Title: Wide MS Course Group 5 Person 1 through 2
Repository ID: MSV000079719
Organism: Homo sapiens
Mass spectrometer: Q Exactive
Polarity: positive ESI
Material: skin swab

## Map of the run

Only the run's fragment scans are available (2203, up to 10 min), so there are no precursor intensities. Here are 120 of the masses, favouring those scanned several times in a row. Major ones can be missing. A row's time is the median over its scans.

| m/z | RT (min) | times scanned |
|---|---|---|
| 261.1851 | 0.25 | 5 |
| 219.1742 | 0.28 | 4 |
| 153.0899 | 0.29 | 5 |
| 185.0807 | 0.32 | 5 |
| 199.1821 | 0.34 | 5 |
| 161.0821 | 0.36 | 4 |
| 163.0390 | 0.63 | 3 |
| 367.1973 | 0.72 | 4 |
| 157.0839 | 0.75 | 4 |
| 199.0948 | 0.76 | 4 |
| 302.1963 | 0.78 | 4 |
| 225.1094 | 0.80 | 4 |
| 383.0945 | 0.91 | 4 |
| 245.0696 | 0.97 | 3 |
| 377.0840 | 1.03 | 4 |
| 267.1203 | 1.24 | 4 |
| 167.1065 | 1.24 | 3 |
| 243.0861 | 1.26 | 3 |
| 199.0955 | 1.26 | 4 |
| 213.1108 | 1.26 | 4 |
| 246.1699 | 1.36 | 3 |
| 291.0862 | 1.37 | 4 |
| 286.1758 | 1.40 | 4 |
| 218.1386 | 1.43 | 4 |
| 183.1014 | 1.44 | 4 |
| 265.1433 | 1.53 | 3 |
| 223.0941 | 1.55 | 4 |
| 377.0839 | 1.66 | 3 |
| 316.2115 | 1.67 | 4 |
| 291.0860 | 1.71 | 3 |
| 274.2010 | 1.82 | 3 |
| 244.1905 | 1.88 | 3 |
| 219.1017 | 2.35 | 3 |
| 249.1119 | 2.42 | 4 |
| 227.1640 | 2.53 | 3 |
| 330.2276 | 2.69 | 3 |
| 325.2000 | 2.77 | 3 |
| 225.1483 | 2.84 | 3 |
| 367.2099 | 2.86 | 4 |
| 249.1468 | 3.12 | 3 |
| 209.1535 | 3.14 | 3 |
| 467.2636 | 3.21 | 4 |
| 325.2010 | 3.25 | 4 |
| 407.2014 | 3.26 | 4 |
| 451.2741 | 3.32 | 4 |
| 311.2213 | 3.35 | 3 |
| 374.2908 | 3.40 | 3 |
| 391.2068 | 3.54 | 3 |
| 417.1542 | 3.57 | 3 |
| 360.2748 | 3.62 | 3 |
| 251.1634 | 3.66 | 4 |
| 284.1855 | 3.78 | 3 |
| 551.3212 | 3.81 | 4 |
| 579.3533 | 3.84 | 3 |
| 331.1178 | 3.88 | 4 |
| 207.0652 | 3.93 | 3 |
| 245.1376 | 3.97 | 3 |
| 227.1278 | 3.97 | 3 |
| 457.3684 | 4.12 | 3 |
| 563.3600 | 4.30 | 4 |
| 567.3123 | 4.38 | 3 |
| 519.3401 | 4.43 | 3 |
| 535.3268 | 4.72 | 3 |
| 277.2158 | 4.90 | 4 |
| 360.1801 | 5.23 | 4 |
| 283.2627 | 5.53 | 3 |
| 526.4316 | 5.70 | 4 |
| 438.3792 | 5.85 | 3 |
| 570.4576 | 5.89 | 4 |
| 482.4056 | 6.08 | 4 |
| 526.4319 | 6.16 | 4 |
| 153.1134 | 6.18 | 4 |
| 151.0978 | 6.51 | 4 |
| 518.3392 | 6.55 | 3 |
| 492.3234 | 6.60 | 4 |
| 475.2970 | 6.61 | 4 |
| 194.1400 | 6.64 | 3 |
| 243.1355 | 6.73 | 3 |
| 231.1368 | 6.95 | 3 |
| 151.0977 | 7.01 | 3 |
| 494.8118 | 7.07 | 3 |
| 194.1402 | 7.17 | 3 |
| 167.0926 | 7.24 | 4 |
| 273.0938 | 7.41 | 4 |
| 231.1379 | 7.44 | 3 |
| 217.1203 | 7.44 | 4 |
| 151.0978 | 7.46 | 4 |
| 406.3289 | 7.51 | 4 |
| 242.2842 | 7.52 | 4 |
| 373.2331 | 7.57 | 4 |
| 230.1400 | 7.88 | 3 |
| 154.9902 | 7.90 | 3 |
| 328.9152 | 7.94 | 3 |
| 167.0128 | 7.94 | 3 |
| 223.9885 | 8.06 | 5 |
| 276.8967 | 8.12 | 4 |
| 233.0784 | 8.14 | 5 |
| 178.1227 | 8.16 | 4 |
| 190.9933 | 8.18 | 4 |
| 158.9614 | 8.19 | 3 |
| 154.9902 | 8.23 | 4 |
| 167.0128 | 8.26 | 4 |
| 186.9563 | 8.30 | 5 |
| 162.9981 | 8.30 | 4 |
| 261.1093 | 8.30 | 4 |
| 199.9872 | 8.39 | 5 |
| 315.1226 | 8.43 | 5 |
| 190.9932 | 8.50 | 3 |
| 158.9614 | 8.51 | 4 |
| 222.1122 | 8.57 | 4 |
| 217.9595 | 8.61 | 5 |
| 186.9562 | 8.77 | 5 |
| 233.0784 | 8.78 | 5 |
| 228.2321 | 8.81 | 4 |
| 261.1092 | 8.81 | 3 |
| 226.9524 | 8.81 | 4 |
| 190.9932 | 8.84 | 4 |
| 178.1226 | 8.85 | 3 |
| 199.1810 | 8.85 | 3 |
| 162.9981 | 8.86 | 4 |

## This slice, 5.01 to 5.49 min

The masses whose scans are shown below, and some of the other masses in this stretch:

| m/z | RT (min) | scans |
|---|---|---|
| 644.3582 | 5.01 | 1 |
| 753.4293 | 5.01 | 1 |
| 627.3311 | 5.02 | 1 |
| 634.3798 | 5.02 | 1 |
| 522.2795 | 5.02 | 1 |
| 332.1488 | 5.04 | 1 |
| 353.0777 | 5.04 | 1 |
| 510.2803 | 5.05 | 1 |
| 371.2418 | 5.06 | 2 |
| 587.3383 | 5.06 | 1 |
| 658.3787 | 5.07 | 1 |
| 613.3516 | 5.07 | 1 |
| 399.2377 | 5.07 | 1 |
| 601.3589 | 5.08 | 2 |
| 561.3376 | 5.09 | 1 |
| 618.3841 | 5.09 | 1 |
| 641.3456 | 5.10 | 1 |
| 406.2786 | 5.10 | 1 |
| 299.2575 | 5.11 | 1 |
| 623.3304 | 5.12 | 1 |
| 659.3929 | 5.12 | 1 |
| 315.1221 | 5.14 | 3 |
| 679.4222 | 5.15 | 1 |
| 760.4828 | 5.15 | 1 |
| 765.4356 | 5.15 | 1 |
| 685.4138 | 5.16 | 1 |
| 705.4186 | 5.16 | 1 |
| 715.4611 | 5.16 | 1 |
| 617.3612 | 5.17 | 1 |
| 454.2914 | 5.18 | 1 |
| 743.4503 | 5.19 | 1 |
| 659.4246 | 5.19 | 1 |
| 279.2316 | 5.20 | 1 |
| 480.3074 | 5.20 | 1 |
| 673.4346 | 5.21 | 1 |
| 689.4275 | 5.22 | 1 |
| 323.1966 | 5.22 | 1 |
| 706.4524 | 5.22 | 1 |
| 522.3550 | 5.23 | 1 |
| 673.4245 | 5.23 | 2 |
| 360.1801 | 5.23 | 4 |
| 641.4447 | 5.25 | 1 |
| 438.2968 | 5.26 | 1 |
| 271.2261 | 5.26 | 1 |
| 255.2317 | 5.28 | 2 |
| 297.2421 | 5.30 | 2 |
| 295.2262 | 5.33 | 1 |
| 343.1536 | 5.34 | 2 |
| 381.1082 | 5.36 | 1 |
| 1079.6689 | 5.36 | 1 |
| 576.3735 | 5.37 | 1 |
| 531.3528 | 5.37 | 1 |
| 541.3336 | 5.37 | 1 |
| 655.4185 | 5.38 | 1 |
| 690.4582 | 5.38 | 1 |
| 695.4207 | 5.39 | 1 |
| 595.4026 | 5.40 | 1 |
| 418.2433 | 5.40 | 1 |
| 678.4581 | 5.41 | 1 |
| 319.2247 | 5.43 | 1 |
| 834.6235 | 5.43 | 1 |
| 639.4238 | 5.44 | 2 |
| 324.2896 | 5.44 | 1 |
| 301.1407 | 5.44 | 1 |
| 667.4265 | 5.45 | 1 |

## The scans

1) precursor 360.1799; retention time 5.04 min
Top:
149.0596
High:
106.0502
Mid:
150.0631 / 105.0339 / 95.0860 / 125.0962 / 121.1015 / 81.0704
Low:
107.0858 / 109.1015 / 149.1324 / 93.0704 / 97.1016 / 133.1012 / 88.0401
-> Ion formula probably C20H26NO5+. A better scan would help confirm this. Estimated probability 0.71.
Annotated peaks: 81.0704 C6H9+; 95.0860 C7H11+; 105.0339 C7H5O+; 107.0858 C8H11+; 109.1015 C8H13+; 149.0596 C9H9O2+

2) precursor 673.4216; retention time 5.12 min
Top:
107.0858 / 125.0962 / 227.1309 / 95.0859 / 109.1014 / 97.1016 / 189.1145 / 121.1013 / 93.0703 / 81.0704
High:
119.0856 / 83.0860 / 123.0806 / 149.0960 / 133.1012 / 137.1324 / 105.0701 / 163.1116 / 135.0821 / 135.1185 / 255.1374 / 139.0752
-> Ranked ion formulas (unconfirmed): C41H57N2O6+, score 0.12. Small ions: 163.1116 C11H15O+, 149.0960 C10H13O+, 137.1324 C10H17+, 119.0856 C9H11+, 109.1014 C8H13+, 107.0858 C8H11+, 105.0701 C8H9+, 97.1016 C7H13+, 95.0859 C7H11+, 93.0703 C7H9+, 83.0860 C6H11+, 81.0704 C6H9+.

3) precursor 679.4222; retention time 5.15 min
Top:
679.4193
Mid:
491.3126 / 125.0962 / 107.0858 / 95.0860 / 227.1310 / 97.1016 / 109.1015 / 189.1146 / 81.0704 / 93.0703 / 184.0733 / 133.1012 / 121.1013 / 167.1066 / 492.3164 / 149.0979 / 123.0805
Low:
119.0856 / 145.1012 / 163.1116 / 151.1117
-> Small ions: 151.1117 C10H15O+, 145.1012 C11H13+, 119.0856 C9H11+, 109.1015 C8H13+, 107.0858 C8H11+, 97.1016 C7H13+, 95.0860 C7H11+, 93.0703 C7H9+, 81.0704 C6H9+.

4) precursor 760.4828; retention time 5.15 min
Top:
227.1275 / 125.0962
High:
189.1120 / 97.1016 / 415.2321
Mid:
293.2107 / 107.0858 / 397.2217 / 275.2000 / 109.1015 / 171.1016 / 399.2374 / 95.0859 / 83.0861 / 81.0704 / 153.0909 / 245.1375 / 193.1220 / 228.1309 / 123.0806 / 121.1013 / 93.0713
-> Ion C39H70NO13+, likely [M+NH4]+ of C39H66O13; structure open. Estimated probability 0.87.
Annotated peaks: 81.0704 C6H9+; 83.0861 C6H11+; 95.0859 C7H11+; 97.1016 C7H13+; 107.0858 C8H11+; 109.1015 C8H13+; 153.0909 C9H13O2+; 171.1016 C9H15O3+; 189.1120 C9H17O4+; 193.1220 C12H17O2+; 227.1275 C12H19O4+; 245.1375 C12H21O5+; 275.2000 C18H27O2+; 293.2107 C18H29O3+; 397.2217 C21H33O7+; 399.2374 C21H35O7+; 415.2321 C21H35O8+

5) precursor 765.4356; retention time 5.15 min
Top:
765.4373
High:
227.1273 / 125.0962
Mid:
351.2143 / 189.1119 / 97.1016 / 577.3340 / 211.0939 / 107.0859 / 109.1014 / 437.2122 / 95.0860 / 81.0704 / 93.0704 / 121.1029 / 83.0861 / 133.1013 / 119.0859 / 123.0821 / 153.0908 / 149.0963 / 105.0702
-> Comes out with scan 4, and together they fit one molecule, C39H66O13, as [M+NH4]+ there and [M+Na]+ here. So this ion is probably C39H66NaO13+.
Annotated peaks: 81.0704 C6H9+; 83.0861 C6H11+; 93.0704 C7H9+; 95.0860 C7H11+; 97.1016 C7H13+; 105.0702 C8H9+; 107.0859 C8H11+; 109.1014 C8H13+; 119.0859 C9H11+; 149.0963 C10H13O+; 153.0908 C9H13O2+; 189.1119 C9H17O4+; 211.0939 C9H16NaO4+; 227.1273 C12H19O4+; 351.2143 C18H32NaO5+; 577.3340 C30H50NaO9+; 765.4373 C39H66NaO13+ (precursor)

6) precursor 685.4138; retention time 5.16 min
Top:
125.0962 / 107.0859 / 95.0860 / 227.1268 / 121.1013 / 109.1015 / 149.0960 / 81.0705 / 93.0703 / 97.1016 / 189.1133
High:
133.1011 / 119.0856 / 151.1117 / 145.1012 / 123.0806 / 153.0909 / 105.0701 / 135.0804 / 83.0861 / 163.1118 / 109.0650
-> Small ions: 163.1118 C11H15O+, 151.1117 C10H15O+, 149.0960 C10H13O+, 145.1012 C11H13+, 119.0856 C9H11+, 109.1015 C8H13+, 109.0650 C7H9O+, 107.0859 C8H11+, 105.0701 C8H9+, 97.1016 C7H13+, 95.0860 C7H11+, 93.0703 C7H9+, 83.0861 C6H11+, 81.0705 C6H9+.

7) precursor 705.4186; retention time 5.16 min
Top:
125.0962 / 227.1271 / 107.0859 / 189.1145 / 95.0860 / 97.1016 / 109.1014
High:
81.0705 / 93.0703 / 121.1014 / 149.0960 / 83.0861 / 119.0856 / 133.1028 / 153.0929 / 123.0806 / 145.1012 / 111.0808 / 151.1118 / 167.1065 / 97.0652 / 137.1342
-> Small ions: 151.1118 C10H15O+, 149.0960 C10H13O+, 145.1012 C11H13+, 119.0856 C9H11+, 111.0808 C7H11O+, 109.1014 C8H13+, 107.0859 C8H11+, 97.1016 C7H13+, 97.0652 C6H9O+, 95.0860 C7H11+, 93.0703 C7H9+, 83.0861 C6H11+, 81.0705 C6H9+.

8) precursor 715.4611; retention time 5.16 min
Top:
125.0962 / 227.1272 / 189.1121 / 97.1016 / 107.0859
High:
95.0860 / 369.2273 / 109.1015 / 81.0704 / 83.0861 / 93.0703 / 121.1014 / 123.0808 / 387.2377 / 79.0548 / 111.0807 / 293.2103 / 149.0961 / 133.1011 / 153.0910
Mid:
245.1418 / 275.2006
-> Ranked ion formulas (unconfirmed): C38H67O12+, score 0.48. Small ions: 149.0961 C10H13O+, 111.0807 C7H11O+, 109.1015 C8H13+, 107.0859 C8H11+, 97.1016 C7H13+, 95.0860 C7H11+, 93.0703 C7H9+, 83.0861 C6H11+, 81.0704 C6H9+, 79.0548 C6H7+.

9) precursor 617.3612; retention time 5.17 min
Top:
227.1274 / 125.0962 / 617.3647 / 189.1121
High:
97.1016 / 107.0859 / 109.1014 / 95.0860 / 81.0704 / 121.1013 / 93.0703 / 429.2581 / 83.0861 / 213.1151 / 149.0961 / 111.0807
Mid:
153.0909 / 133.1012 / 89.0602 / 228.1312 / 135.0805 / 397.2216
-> Small ions: 149.0961 C10H13O+, 111.0807 C7H11O+, 109.1014 C8H13+, 107.0859 C8H11+, 97.1016 C7H13+, 95.0860 C7H11+, 93.0703 C7H9+, 89.0602 C4H9O2+, 83.0861 C6H11+, 81.0704 C6H9+.

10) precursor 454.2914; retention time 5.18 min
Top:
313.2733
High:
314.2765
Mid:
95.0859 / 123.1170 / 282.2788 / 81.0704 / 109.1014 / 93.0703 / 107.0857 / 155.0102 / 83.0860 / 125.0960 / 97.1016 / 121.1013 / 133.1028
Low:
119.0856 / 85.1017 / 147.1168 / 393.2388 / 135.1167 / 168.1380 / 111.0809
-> Lipid: LPE 16:0 (C21H44NO7P, [M+H]+).
Annotated peaks: 81.0704 C6H9+; 83.0860 C6H11+; 85.1017 C6H13+; 93.0703 C7H9+; 95.0859 C7H11+; 97.1016 C7H13+; 107.0857 C8H11+; 109.1014 C8H13+; 119.0856 C9H11+; 123.1170 C9H15+; 147.1168 C11H15+; 155.0102 C3H8O5P+; 282.2788 C18H36NO+; 313.2733 C19H37O3+

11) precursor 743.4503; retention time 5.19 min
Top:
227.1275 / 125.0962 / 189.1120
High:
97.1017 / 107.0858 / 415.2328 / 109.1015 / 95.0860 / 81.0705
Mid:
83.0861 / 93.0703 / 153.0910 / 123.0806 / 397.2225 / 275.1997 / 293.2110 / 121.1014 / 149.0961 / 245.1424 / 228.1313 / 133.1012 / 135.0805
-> Ranked ion formulas (unconfirmed): C46H63O8+, score 0.36. Small ions: 149.0961 C10H13O+, 109.1015 C8H13+, 107.0858 C8H11+, 97.1017 C7H13+, 95.0860 C7H11+, 93.0703 C7H9+, 83.0861 C6H11+, 81.0705 C6H9+.

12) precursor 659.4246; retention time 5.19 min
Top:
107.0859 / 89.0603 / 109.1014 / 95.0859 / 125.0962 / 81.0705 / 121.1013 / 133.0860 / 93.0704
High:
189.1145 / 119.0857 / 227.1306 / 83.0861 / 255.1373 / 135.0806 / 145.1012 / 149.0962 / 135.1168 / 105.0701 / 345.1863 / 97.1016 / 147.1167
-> Small ions: 149.0962 C10H13O+, 147.1167 C11H15+, 145.1012 C11H13+, 135.1168 C10H15+, 119.0857 C9H11+, 109.1014 C8H13+, 107.0859 C8H11+, 105.0701 C8H9+, 97.1016 C7H13+, 95.0859 C7H11+, 93.0704 C7H9+, 89.0603 C4H9O2+, 83.0861 C6H11+, 81.0705 C6H9+.

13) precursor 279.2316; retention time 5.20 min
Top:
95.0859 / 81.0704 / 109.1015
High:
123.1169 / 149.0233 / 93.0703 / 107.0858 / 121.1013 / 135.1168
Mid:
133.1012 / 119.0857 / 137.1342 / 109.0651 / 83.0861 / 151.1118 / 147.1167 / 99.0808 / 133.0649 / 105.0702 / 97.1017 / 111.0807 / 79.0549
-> Likely the lipid FA 18:3 (C18H30O2, [M+H]+). Estimated probability 0.81.
Annotated peaks: 79.0549 C6H7+; 81.0704 C6H9+; 83.0861 C6H11+; 93.0703 C7H9+; 95.0859 C7H11+; 97.1017 C7H13+; 99.0808 C6H11O+; 105.0702 C8H9+; 107.0858 C8H11+; 109.0651 C7H9O+; 109.1015 C8H13+; 111.0807 C7H11O+; 119.0857 C9H11+; 123.1169 C9H15+; 133.0649 C9H9O+; 135.1168 C10H15+; 147.1167 C11H15+; 151.1118 C10H15O+

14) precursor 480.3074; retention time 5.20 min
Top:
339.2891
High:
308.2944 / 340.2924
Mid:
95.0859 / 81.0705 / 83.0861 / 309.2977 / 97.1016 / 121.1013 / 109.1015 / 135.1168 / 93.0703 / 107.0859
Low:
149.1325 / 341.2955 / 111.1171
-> LPE 18:1, C23H46NO7P, [M+H]+; lysophosphatidylethanolamine by its class-specific fragments.
Annotated peaks: 81.0705 C6H9+; 83.0861 C6H11+; 93.0703 C7H9+; 95.0859 C7H11+; 97.1016 C7H13+; 107.0859 C8H11+; 109.1015 C8H13+; 135.1168 C10H15+; 308.2944 C20H38NO+; 339.2891 C21H39O3+

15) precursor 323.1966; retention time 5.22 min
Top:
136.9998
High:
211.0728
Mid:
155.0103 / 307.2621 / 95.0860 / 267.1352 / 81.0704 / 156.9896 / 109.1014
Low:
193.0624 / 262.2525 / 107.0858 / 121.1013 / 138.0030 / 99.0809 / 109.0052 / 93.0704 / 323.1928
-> Appears at about the same time as scan 13, and together they fit one molecule, C18H30O2, as [M+H]+ there and [M+2Na-H]+ here. Without that clue: Ranked ion formulas (unconfirmed): C15H32O5P+, score 0.12. Small ions: 109.1014 C8H13+, 95.0860 C7H11+, 81.0704 C6H9+.

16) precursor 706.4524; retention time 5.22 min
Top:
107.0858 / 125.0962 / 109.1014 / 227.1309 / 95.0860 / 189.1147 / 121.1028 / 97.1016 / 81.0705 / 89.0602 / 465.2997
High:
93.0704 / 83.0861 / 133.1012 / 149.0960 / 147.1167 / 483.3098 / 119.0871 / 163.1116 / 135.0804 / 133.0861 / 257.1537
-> Small ions: 163.1116 C11H15O+, 149.0960 C10H13O+, 147.1167 C11H15+, 109.1014 C8H13+, 107.0858 C8H11+, 97.1016 C7H13+, 95.0860 C7H11+, 93.0704 C7H9+, 89.0602 C4H9O2+, 83.0861 C6H11+, 81.0705 C6H9+.

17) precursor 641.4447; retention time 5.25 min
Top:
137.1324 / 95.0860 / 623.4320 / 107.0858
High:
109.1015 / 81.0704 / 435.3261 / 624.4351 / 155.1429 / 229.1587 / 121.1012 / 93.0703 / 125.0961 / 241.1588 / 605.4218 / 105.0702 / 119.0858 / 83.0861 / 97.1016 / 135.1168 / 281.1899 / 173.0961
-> Ion formula probably C32H65O12+. A better scan would help confirm this. Estimated probability 0.65.
Candidates for C32H64O12 [M+H]+, with the chance of each: 0.41 CCCCCCCCCCCC(=O)OCCOCCOCCOCCOCCOCCOCCOCCOCCOCCO; 0.59 not listed
Annotated peaks: 81.0704 C6H9+; 83.0861 C6H11+; 93.0703 C7H9+; 95.0860 C7H11+; 97.1016 C7H13+; 105.0702 C8H9+; 107.0858 C8H11+; 109.1015 C8H13+; 119.0858 C9H11+; 135.1168 C10H15+; 137.1324 C10H17+; 155.1429 C10H19O+; 173.0961 C12H13O+; 229.1587 C16H21O+; 241.1588 C17H21O+; 281.1899 C20H25O+

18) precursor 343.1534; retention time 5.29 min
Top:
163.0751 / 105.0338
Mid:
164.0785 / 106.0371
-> [M+H]+ of C20H22O5; best candidate, uncertain: Di(propylene glycol) dibenzoate, CC(COCC(C)OC(=O)c1ccccc1)OC(=O)c1ccccc1. Estimated probability 0.61. Class: Benzene and substituted derivatives.
Candidates for C20H22O5 [M+H]+, with the chance of each: 0.61 Di(propylene glycol) dibenzoate, CC(COCC(C)OC(=O)c1ccccc1)OC(=O)c1ccccc1; 0.11 2-(2-benzoyloxypropoxy)propyl benzoate, CC(COC(=O)c1ccccc1)OCC(C)OC(=O)c1ccccc1; 0.10 3-(3-benzoyloxypropoxy)propyl benzoate, O=C(OCCCOCCCOC(=O)c1ccccc1)c1ccccc1; 0.09 2-(1-benzoyloxypropan-2-yloxy)propyl benzoate, CC(COC(=O)c1ccccc1)OC(C)COC(=O)c1ccccc1; 0.09 not listed
Annotated peaks: 105.0338 C7H5O+; 163.0751 C10H11O2+

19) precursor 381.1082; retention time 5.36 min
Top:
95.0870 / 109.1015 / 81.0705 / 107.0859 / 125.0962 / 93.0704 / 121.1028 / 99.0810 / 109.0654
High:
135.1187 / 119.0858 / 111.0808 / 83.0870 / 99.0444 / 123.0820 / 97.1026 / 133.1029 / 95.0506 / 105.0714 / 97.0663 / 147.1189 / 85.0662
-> Appears at about the same time as scan 18, and together they fit one molecule, C20H22O5, as [M+H]+ there and [M+K]+ here. From this scan alone: Small ions: 119.0858 C9H11+, 111.0808 C7H11O+, 109.1015 C8H13+, 109.0654 C7H9O+, 107.0859 C8H11+, 99.0810 C6H11O+, 99.0444 C5H7O2+, 93.0704 C7H9+, 81.0705 C6H9+.

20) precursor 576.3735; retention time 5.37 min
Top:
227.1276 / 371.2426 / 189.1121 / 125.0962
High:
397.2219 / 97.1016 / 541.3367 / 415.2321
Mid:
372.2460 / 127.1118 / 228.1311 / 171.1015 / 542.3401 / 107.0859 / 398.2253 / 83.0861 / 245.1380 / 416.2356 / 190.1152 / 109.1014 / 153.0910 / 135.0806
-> Ion formula probably C29H54NO10+.
Annotated peaks: 83.0861 C6H11+; 97.1016 C7H13+; 107.0859 C8H11+; 109.1014 C8H13+; 127.1118 C8H15O+; 153.0910 C9H13O2+; 171.1015 C9H15O3+; 189.1121 C9H17O4+; 227.1276 C12H19O4+; 245.1380 C12H21O5+; 371.2426 C20H35O6+; 415.2321 C21H35O8+; 541.3367 C29H49O9+ loss of H2O + NH3

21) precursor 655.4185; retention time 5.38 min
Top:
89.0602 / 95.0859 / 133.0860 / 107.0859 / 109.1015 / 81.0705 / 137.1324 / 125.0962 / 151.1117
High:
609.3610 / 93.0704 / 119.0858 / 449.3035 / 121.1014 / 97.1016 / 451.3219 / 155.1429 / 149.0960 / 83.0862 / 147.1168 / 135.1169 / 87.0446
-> Ranked ion formulas (unconfirmed): C37H60NaO8+, score 0.19; C39H59O8+, score 0.16. Small ions: 155.1429 C10H19O+, 151.1117 C10H15O+, 149.0960 C10H13O+, 147.1168 C11H15+, 137.1324 C10H17+, 135.1169 C10H15+, 119.0858 C9H11+, 109.1015 C8H13+, 107.0859 C8H11+, 97.1016 C7H13+, 95.0859 C7H11+, 93.0704 C7H9+, 89.0602 C4H9O2+, 87.0446 C4H7O2+, 83.0862 C6H11+, 81.0705 C6H9+.

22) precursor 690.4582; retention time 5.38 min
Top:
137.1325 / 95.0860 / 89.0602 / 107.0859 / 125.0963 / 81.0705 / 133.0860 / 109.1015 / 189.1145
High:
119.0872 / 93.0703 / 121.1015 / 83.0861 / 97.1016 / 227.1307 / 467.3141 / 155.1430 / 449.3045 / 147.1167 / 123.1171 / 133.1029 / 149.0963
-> Ranked ion formulas (unconfirmed): C39H64NO9+, score 0.69. Top candidate: [M+H]+ of C39H63NO9. Assuming C39H64NO9+: assigned product ions: 467.3141 C30H43O4+, 155.1430 C10H19O+, 149.0963 C10H13O+, 147.1167 C11H15+, 137.1325 C10H17+, 123.1171 C9H15+, 109.1015 C8H13+, 107.0859 C8H11+, 97.1016 C7H13+, 95.0860 C7H11+, 93.0703 C7H9+, 83.0861 C6H11+, 81.0705 C6H9+.

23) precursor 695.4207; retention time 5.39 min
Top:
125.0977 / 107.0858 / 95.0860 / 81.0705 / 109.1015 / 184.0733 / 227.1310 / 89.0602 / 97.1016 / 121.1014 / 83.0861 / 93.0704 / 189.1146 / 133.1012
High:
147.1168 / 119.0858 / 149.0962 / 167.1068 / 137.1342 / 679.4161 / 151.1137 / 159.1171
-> Small ions: 159.1171 C12H15+, 149.0962 C10H13O+, 147.1168 C11H15+, 119.0858 C9H11+, 109.1015 C8H13+, 107.0858 C8H11+, 97.1016 C7H13+, 95.0860 C7H11+, 93.0704 C7H9+, 89.0602 C4H9O2+, 83.0861 C6H11+, 81.0705 C6H9+.

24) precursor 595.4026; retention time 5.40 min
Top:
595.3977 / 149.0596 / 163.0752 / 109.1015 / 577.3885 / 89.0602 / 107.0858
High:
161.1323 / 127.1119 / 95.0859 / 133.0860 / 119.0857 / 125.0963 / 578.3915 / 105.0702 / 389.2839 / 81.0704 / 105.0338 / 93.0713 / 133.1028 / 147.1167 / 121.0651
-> Small ions: 161.1323 C12H17+, 147.1167 C11H15+, 127.1119 C8H15O+, 121.0651 C8H9O+, 119.0857 C9H11+, 109.1015 C8H13+, 107.0858 C8H11+, 105.0702 C8H9+, 95.0859 C7H11+, 89.0602 C4H9O2+, 81.0704 C6H9+.

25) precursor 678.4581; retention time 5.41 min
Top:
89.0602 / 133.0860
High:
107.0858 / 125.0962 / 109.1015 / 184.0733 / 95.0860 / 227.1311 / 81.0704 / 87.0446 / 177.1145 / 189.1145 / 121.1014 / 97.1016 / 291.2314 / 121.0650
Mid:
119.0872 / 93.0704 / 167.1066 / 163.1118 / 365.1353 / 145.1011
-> Ranked ion formulas (unconfirmed): C38H64NO9+, score 0.70. Assuming C38H64NO9+: fragments: 291.2314 C19H31O2+, 167.1066 C10H15O2+, 163.1118 C11H15O+, 145.1011 C11H13+, 121.0650 C8H9O+, 109.1015 C8H13+, 107.0858 C8H11+, 97.1016 C7H13+, 95.0860 C7H11+, 93.0704 C7H9+, 87.0446 C4H7O2+, 81.0704 C6H9+.

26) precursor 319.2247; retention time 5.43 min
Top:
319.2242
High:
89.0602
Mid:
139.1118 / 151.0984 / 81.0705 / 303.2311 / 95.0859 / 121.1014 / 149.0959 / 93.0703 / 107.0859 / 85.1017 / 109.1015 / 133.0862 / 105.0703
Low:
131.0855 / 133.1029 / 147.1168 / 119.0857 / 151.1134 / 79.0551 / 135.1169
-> Ion formula probably C18H32NaO3+. Estimated probability 0.78.
Annotated peaks: 79.0551 C6H7+; 81.0705 C6H9+; 85.1017 C6H13+; 93.0703 C7H9+; 95.0859 C7H11+; 105.0703 C8H9+; 107.0859 C8H11+; 109.1015 C8H13+; 119.0857 C9H11+; 131.0855 C10H11+; 135.1169 C10H15+; 139.1118 C9H15O+; 147.1168 C11H15+; 149.0959 C10H13O+; 319.2242 C18H32NaO3+ (precursor)

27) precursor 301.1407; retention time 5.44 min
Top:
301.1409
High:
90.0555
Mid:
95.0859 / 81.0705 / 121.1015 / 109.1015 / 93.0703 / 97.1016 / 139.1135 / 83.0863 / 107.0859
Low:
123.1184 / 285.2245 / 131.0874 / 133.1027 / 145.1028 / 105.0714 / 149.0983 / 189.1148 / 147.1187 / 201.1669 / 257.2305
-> Ion formula probably C16H22NaO4+.

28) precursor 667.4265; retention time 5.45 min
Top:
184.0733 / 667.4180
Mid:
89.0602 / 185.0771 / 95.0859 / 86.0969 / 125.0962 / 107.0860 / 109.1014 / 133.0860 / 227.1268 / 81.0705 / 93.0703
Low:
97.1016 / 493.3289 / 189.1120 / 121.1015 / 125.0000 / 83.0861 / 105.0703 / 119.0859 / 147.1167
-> Small ions: 109.1014 C8H13+, 107.0860 C8H11+, 95.0859 C7H11+, 93.0703 C7H9+, 89.0602 C4H9O2+, 86.0969 C5H12N+, 81.0705 C6H9+.

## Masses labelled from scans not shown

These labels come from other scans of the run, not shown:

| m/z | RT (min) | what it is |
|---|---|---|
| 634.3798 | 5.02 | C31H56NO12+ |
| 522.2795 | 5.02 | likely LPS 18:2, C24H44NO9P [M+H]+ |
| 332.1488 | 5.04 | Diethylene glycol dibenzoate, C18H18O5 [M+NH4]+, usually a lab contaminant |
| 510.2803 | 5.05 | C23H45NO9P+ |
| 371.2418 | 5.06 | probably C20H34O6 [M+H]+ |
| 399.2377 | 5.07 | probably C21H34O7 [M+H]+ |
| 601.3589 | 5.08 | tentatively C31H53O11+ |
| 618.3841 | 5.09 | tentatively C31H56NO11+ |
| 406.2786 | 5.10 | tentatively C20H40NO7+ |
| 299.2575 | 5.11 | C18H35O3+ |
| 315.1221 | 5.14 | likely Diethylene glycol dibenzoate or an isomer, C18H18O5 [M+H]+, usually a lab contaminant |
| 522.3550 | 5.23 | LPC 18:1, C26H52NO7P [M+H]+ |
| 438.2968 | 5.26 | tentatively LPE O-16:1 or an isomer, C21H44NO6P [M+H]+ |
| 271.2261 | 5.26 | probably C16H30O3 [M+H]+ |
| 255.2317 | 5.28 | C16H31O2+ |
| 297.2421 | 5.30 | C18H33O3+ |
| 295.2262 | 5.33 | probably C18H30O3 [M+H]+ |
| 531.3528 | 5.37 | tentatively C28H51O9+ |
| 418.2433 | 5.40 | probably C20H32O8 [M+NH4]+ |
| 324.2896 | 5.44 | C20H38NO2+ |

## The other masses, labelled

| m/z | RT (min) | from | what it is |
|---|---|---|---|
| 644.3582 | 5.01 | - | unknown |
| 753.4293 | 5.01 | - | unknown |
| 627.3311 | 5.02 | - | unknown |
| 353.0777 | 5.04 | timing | probably [M+K]+ of the molecule that gives 332.1488 (Diethylene glycol dibenzoate), usually a lab contaminant |
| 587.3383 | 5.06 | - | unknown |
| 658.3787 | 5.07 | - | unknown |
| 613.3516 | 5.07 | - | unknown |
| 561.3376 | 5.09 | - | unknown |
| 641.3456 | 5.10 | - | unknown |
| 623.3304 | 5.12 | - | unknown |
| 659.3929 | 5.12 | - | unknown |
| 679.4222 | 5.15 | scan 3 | unknown |
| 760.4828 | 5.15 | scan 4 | probably C39H66O13 [M+NH4]+ |
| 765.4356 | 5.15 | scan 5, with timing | probably [M+Na]+ of the molecule that gives 760.4828 (C39H66O13) |
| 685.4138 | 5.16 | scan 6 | unknown |
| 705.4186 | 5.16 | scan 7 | unknown |
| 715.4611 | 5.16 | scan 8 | unknown |
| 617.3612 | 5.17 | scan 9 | unknown |
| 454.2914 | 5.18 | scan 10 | LPE 16:0, C21H44NO7P [M+H]+ |
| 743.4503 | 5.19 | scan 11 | unknown |
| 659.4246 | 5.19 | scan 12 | unknown |
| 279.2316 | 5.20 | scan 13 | likely FA 18:3, C18H30O2 [M+H]+ |
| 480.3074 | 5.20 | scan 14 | LPE 18:1, C23H46NO7P [M+H]+ |
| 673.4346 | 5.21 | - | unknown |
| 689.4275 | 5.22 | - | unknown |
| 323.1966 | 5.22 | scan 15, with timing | probably [M+2Na-H]+ of the molecule that gives 279.2316 (likely FA 18:3) |
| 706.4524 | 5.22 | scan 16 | unknown |
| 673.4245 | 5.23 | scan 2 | unknown |
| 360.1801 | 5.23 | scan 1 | tentatively C20H26NO5+ |
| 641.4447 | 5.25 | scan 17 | tentatively C32H65O12+ |
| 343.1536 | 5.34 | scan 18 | tentatively Di(propylene glycol) dibenzoate, C20H22O5 [M+H]+, usually a lab contaminant |
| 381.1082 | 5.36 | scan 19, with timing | probably [M+K]+ of the molecule that gives 343.1536 (tentatively Di(propylene glycol) dibenzoate), usually a lab contaminant |
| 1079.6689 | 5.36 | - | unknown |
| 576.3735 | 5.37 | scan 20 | tentatively C29H54NO10+ |
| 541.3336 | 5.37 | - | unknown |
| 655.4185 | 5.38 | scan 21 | unknown |
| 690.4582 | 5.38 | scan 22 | unknown |
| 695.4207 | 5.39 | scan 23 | unknown |
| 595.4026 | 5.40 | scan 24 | unknown |
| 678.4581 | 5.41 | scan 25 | unknown |
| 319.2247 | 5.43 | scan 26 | tentatively C18H32NaO3+ |
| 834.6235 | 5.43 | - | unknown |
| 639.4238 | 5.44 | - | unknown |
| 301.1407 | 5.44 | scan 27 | tentatively C16H22NaO4+ |
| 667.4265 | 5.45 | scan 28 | unknown |

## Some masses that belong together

- At 5.04 min, 2 masses probably come from one molecule, Diethylene glycol dibenzoate (C18H18O5), usually a lab contaminant: 332.1488 [M+NH4]+ and 353.0777 [M+K]+.
- At 5.15 min, 2 masses probably come from one molecule, C39H66O13: 760.4828 [M+NH4]+ and 765.4356 [M+Na]+.
- At 5.20 min, 2 masses probably come from one molecule, likely FA 18:3 (C18H30O2): 279.2316 [M+H]+ and 323.1966 [M+2Na-H]+.
- At 5.34 min, 2 masses probably come from one molecule, tentatively Di(propylene glycol) dibenzoate (C20H22O5), usually a lab contaminant: 343.1536 [M+H]+ and 381.1082 [M+K]+.